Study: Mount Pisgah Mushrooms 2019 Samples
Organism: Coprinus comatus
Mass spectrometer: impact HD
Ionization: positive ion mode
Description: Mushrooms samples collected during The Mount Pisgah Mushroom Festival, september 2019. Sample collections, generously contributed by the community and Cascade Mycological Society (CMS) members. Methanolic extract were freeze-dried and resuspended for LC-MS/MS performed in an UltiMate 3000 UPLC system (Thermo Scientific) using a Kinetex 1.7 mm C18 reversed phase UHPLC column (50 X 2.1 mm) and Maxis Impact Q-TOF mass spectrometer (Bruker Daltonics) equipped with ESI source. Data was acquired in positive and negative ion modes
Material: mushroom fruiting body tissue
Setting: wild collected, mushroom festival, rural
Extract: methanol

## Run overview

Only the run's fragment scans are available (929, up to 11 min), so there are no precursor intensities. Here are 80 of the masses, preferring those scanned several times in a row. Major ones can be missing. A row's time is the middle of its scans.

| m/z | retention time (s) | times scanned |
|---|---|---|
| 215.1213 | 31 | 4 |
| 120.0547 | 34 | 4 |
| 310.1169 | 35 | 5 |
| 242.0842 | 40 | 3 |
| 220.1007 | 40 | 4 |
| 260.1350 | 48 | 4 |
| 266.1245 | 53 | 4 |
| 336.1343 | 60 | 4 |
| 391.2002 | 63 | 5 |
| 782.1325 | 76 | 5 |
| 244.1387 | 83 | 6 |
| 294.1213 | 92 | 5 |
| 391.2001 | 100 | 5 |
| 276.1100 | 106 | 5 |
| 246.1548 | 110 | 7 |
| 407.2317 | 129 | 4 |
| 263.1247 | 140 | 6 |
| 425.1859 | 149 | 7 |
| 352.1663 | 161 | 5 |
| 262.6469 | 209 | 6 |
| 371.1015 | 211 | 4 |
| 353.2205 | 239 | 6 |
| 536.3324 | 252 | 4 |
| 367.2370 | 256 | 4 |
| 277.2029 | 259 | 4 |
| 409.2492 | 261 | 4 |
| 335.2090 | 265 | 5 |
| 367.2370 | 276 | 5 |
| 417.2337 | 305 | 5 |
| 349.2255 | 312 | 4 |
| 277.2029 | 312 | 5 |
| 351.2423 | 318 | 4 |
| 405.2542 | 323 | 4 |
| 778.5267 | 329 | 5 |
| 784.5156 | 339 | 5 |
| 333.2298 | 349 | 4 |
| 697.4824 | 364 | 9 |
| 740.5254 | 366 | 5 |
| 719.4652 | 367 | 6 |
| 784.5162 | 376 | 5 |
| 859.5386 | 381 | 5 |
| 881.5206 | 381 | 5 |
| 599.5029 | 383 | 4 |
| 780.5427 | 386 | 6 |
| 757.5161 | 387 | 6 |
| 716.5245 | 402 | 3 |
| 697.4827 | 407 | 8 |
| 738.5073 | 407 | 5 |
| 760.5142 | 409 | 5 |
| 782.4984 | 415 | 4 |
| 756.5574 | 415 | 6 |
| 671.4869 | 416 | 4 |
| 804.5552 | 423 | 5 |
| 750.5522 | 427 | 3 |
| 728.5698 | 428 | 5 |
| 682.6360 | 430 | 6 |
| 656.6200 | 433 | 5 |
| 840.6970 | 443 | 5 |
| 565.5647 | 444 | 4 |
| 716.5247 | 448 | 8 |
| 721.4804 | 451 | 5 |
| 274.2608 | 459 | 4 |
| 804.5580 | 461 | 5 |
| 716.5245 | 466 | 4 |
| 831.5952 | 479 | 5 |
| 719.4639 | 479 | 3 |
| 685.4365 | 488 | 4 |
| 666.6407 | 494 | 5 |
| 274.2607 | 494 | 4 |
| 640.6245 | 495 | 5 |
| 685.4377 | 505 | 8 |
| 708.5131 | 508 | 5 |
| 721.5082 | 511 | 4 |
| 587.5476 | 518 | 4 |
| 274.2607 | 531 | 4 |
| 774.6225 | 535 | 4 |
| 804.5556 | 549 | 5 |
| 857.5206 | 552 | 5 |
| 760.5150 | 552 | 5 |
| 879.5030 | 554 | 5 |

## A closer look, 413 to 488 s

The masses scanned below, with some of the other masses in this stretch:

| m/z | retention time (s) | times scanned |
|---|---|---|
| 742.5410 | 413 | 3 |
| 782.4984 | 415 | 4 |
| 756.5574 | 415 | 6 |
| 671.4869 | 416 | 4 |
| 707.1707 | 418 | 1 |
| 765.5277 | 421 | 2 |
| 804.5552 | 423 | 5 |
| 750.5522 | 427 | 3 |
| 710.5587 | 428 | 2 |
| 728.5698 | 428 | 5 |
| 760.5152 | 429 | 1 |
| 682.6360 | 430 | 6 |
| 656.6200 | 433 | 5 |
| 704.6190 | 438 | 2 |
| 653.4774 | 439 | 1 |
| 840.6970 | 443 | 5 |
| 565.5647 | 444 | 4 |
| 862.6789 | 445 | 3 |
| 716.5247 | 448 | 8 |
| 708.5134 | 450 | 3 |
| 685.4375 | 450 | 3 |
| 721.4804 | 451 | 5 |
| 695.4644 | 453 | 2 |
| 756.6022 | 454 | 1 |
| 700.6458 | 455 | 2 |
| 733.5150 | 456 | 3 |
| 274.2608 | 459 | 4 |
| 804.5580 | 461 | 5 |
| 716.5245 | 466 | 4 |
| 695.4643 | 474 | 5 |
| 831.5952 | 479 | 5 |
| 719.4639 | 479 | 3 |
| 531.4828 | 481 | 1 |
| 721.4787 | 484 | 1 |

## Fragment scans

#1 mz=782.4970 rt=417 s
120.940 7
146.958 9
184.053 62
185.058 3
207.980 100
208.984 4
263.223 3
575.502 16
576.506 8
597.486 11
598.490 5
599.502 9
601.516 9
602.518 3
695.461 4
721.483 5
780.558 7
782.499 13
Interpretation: A weak lead: PS 36:5, C42H72NO10P, [M+H]+. Confidence 0.61.
Peak assignments:
575.502 = C37H67O4+
599.502 = C39H67O4+ (C3H6NO6P lost)
721.483 = C41H70O8P+ (CH3NO2 lost)
782.499 = C42H73NO10P+ (precursor)

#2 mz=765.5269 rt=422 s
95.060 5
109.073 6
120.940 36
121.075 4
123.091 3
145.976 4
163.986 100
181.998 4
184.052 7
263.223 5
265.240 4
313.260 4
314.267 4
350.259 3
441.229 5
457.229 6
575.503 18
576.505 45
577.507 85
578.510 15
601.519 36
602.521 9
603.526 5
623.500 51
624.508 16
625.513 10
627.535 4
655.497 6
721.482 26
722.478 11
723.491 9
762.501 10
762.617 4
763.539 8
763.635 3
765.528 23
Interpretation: Precursor loses C2H8NO4P to 624.508. By mass alone: 95.060 C5H7N2+.

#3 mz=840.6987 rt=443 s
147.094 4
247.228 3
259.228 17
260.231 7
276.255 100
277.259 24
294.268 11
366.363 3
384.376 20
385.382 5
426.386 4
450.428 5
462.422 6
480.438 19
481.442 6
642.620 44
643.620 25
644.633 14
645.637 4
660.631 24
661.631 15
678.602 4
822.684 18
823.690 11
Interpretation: Precursor loses H2O to 822.684, C6H12O6 to 660.631.

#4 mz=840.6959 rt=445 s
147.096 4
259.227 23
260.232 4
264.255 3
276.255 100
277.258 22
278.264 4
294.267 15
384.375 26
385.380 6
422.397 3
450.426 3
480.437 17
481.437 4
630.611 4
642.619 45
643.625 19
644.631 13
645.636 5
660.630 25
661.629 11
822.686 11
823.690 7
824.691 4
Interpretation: Precursor loses H2O to 822.686, C6H12O6 to 660.630.

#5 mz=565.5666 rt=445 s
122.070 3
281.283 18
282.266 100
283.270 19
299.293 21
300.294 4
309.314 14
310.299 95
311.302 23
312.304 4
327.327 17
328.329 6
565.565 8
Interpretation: Tentative formulas, best first: C36H73N2O2+, score 0.32.

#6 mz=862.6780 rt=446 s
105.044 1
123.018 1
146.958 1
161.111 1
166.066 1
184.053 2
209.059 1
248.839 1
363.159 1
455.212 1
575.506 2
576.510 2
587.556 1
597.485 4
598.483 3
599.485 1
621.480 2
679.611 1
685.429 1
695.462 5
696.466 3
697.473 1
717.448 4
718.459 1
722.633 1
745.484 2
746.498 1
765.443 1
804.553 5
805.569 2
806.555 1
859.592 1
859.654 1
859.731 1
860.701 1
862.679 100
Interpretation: By mass alone: 123.018 C5H3N2O2+, 105.044 C6H5N2+.

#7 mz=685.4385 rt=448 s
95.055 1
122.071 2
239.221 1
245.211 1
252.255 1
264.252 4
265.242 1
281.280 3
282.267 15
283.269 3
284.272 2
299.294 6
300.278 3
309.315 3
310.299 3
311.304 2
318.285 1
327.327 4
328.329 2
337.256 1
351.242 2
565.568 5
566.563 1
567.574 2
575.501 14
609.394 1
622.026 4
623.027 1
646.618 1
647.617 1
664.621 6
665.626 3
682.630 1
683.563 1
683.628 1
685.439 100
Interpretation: By mass alone: 122.071 C6H8N3+.

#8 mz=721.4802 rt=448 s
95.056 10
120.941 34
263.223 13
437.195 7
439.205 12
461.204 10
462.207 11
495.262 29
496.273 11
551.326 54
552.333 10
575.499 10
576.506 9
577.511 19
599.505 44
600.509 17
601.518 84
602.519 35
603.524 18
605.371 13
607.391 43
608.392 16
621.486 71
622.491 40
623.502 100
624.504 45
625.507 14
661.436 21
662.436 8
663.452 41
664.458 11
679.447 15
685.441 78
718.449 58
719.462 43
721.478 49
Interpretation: C39H71NaO8P+; most likely C39H71O8P as [M+Na]+. No structure assigned.

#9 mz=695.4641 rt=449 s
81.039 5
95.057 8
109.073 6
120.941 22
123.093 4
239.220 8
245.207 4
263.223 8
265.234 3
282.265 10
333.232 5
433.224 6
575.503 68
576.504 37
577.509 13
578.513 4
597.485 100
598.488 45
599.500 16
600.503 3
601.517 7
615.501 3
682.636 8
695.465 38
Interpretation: Likely the lipid PA 34:2 (C37H69O8P, [M+Na]+). Confidence 0.89.
Peak assignments:
263.223 = C14H31O4+
575.503 = C35H68NaO4+ (C2HO4P lost)
597.485 = C37H66NaO4+ (H3PO4 lost)
599.500 = C37H68NaO4+ (HO4P lost)
695.465 = C37H69NaO8P+ (precursor)

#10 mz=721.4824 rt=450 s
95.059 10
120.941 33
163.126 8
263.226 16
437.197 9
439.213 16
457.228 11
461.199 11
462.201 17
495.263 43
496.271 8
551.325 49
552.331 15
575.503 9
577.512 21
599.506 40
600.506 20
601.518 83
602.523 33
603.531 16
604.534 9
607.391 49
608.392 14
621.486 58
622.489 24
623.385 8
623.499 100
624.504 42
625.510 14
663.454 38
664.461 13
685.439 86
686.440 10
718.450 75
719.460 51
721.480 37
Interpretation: C39H71NaO8P+; most likely C39H71O8P as [M+Na]+. No structure assigned.

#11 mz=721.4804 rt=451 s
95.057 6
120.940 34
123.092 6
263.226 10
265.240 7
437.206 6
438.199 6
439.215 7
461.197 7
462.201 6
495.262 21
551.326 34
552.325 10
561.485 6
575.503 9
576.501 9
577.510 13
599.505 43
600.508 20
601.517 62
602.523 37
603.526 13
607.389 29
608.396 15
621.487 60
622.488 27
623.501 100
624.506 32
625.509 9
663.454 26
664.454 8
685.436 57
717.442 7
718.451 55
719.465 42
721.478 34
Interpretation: C39H71NaO8P+; most likely C39H71O8P as [M+Na]+. No structure assigned.

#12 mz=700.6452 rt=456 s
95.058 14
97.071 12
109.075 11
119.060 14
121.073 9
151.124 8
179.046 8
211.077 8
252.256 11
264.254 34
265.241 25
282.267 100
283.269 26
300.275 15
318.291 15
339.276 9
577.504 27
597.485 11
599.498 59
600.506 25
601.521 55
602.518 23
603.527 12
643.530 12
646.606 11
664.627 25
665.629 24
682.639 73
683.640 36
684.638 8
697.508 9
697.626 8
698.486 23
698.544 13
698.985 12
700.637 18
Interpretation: By mass alone: 151.124 C9H15N2+, 119.060 C7H7N2+, 109.075 C6H9N2+.

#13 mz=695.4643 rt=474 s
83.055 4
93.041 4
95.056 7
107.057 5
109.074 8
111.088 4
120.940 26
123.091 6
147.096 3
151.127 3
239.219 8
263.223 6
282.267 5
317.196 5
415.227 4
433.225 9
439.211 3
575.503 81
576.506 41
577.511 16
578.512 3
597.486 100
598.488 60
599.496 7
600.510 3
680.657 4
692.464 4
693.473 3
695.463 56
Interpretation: Likely the lipid PA 34:2 (C37H69O8P, [M+Na]+). Confidence 0.89.
Peak assignments:
575.503 = C35H68NaO4+ (C2HO4P lost)
597.486 = C37H66NaO4+ (H3PO4 lost)
695.463 = C37H69NaO8P+ (precursor)

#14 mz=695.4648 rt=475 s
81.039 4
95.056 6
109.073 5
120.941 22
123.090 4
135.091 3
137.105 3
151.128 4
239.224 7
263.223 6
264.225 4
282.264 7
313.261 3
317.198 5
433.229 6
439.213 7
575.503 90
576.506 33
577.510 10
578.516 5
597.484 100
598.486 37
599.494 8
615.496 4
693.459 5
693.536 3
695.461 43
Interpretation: Likely the lipid PA 34:2 (C37H69O8P, [M+Na]+). Confidence 0.89.
Peak assignments:
263.223 = C14H31O4+
575.503 = C35H68NaO4+ (C2HO4P lost)
597.484 = C37H66NaO4+ (H3PO4 lost)
695.461 = C37H69NaO8P+ (precursor)

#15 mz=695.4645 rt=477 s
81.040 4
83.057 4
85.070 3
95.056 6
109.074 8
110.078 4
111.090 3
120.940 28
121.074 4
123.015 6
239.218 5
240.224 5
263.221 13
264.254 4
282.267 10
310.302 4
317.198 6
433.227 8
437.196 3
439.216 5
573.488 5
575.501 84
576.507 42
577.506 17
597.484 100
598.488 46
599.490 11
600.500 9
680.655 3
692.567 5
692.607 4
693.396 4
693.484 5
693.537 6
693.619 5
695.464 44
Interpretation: Likely the lipid PA 34:2 (C37H69O8P, [M+Na]+). Confidence 0.88.
Peak assignments:
263.221 = C14H31O4+
573.488 = C35H66NaO4+ (C2H3O4P lost)
575.501 = C35H68NaO4+ (C2HO4P lost)
597.484 = C37H66NaO4+ (H3PO4 lost)
695.464 = C37H69NaO8P+ (precursor)

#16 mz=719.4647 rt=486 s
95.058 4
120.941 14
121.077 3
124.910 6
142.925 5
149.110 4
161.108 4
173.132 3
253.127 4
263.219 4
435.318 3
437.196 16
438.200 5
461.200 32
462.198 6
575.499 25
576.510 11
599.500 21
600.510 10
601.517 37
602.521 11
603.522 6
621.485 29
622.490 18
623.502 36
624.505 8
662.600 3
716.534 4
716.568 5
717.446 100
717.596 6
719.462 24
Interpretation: Best ion formula, uncertain: C39H69NaO8P+.

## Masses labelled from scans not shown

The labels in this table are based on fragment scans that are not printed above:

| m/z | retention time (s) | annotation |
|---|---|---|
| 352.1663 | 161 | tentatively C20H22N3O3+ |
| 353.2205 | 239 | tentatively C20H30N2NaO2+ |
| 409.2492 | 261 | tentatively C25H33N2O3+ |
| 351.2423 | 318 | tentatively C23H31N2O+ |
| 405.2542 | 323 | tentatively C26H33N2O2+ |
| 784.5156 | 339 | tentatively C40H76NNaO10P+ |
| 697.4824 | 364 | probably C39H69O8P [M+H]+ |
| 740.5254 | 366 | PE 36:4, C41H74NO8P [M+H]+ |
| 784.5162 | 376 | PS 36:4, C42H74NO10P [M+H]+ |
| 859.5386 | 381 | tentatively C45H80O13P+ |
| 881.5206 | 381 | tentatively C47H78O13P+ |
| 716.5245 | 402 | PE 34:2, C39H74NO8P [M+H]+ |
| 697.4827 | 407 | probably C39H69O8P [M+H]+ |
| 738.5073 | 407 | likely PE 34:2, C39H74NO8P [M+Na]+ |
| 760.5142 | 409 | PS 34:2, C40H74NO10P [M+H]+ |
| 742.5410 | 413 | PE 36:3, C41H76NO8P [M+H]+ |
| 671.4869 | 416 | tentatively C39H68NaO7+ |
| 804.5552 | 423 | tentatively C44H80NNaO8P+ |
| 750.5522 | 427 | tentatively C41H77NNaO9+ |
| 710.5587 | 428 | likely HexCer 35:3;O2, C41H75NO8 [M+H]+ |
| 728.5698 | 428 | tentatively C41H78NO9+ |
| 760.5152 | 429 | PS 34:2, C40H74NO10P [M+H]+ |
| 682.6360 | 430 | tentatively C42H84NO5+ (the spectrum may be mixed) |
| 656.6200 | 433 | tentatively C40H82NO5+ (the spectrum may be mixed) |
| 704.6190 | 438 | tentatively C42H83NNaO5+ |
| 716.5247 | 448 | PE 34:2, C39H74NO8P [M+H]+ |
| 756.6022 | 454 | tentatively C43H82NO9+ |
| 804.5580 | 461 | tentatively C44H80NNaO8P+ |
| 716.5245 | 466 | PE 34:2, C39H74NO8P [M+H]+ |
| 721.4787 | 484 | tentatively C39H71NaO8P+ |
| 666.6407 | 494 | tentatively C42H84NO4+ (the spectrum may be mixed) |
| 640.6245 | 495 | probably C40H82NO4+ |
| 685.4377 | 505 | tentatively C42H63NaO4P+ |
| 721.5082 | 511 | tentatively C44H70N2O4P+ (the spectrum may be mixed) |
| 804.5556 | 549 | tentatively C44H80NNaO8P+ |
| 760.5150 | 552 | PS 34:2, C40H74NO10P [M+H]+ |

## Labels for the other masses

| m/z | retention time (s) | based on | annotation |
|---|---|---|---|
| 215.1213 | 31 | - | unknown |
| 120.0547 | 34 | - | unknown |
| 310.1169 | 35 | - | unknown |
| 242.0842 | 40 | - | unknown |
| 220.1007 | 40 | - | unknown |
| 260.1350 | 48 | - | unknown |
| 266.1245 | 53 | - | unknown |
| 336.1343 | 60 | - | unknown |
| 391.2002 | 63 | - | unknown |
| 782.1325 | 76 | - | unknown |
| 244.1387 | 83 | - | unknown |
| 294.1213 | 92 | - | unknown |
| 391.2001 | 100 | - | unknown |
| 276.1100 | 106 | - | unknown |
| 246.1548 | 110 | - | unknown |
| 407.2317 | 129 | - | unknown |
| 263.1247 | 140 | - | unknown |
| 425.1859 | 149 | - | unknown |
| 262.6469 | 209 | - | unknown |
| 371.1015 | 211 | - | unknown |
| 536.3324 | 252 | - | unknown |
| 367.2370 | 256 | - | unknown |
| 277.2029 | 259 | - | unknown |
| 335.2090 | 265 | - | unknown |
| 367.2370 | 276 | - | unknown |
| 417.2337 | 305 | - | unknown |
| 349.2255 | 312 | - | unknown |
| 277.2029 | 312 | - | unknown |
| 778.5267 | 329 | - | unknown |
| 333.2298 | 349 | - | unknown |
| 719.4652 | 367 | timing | probably [M+Na]+ of the molecule that gives 697.4824 (C39H69O8P) |
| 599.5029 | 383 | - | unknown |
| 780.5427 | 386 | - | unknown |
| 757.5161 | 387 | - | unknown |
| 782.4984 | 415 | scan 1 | tentatively PS 36:5, C42H72NO10P [M+H]+ |
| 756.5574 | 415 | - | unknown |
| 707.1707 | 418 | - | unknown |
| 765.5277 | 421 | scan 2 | unknown |
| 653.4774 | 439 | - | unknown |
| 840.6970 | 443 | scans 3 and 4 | unknown |
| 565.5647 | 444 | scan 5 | unknown |
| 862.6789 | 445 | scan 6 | unknown |
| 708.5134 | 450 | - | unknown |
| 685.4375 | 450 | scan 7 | unknown |
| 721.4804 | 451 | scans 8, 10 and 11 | probably C39H71O8P [M+Na]+ |
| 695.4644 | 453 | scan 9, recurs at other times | likely PA 34:2, C37H69O8P [M+Na]+ (perhaps background, or a peak's tail) |
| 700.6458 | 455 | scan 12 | unknown |
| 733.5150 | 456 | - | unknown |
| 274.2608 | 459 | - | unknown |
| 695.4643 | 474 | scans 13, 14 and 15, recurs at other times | likely PA 34:2, C37H69O8P [M+Na]+ (perhaps background, or a peak's tail) |
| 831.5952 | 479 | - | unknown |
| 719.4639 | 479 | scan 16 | tentatively C39H69NaO8P+ |
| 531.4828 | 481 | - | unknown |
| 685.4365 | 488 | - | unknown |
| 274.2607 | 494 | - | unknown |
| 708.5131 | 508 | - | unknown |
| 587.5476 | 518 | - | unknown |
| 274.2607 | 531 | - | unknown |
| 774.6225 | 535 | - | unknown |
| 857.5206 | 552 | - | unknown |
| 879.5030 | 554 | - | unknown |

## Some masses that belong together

- At 364 s, 2 masses probably come from one molecule, C39H69O8P: 697.4824 [M+H]+ and 719.4652 [M+Na]+.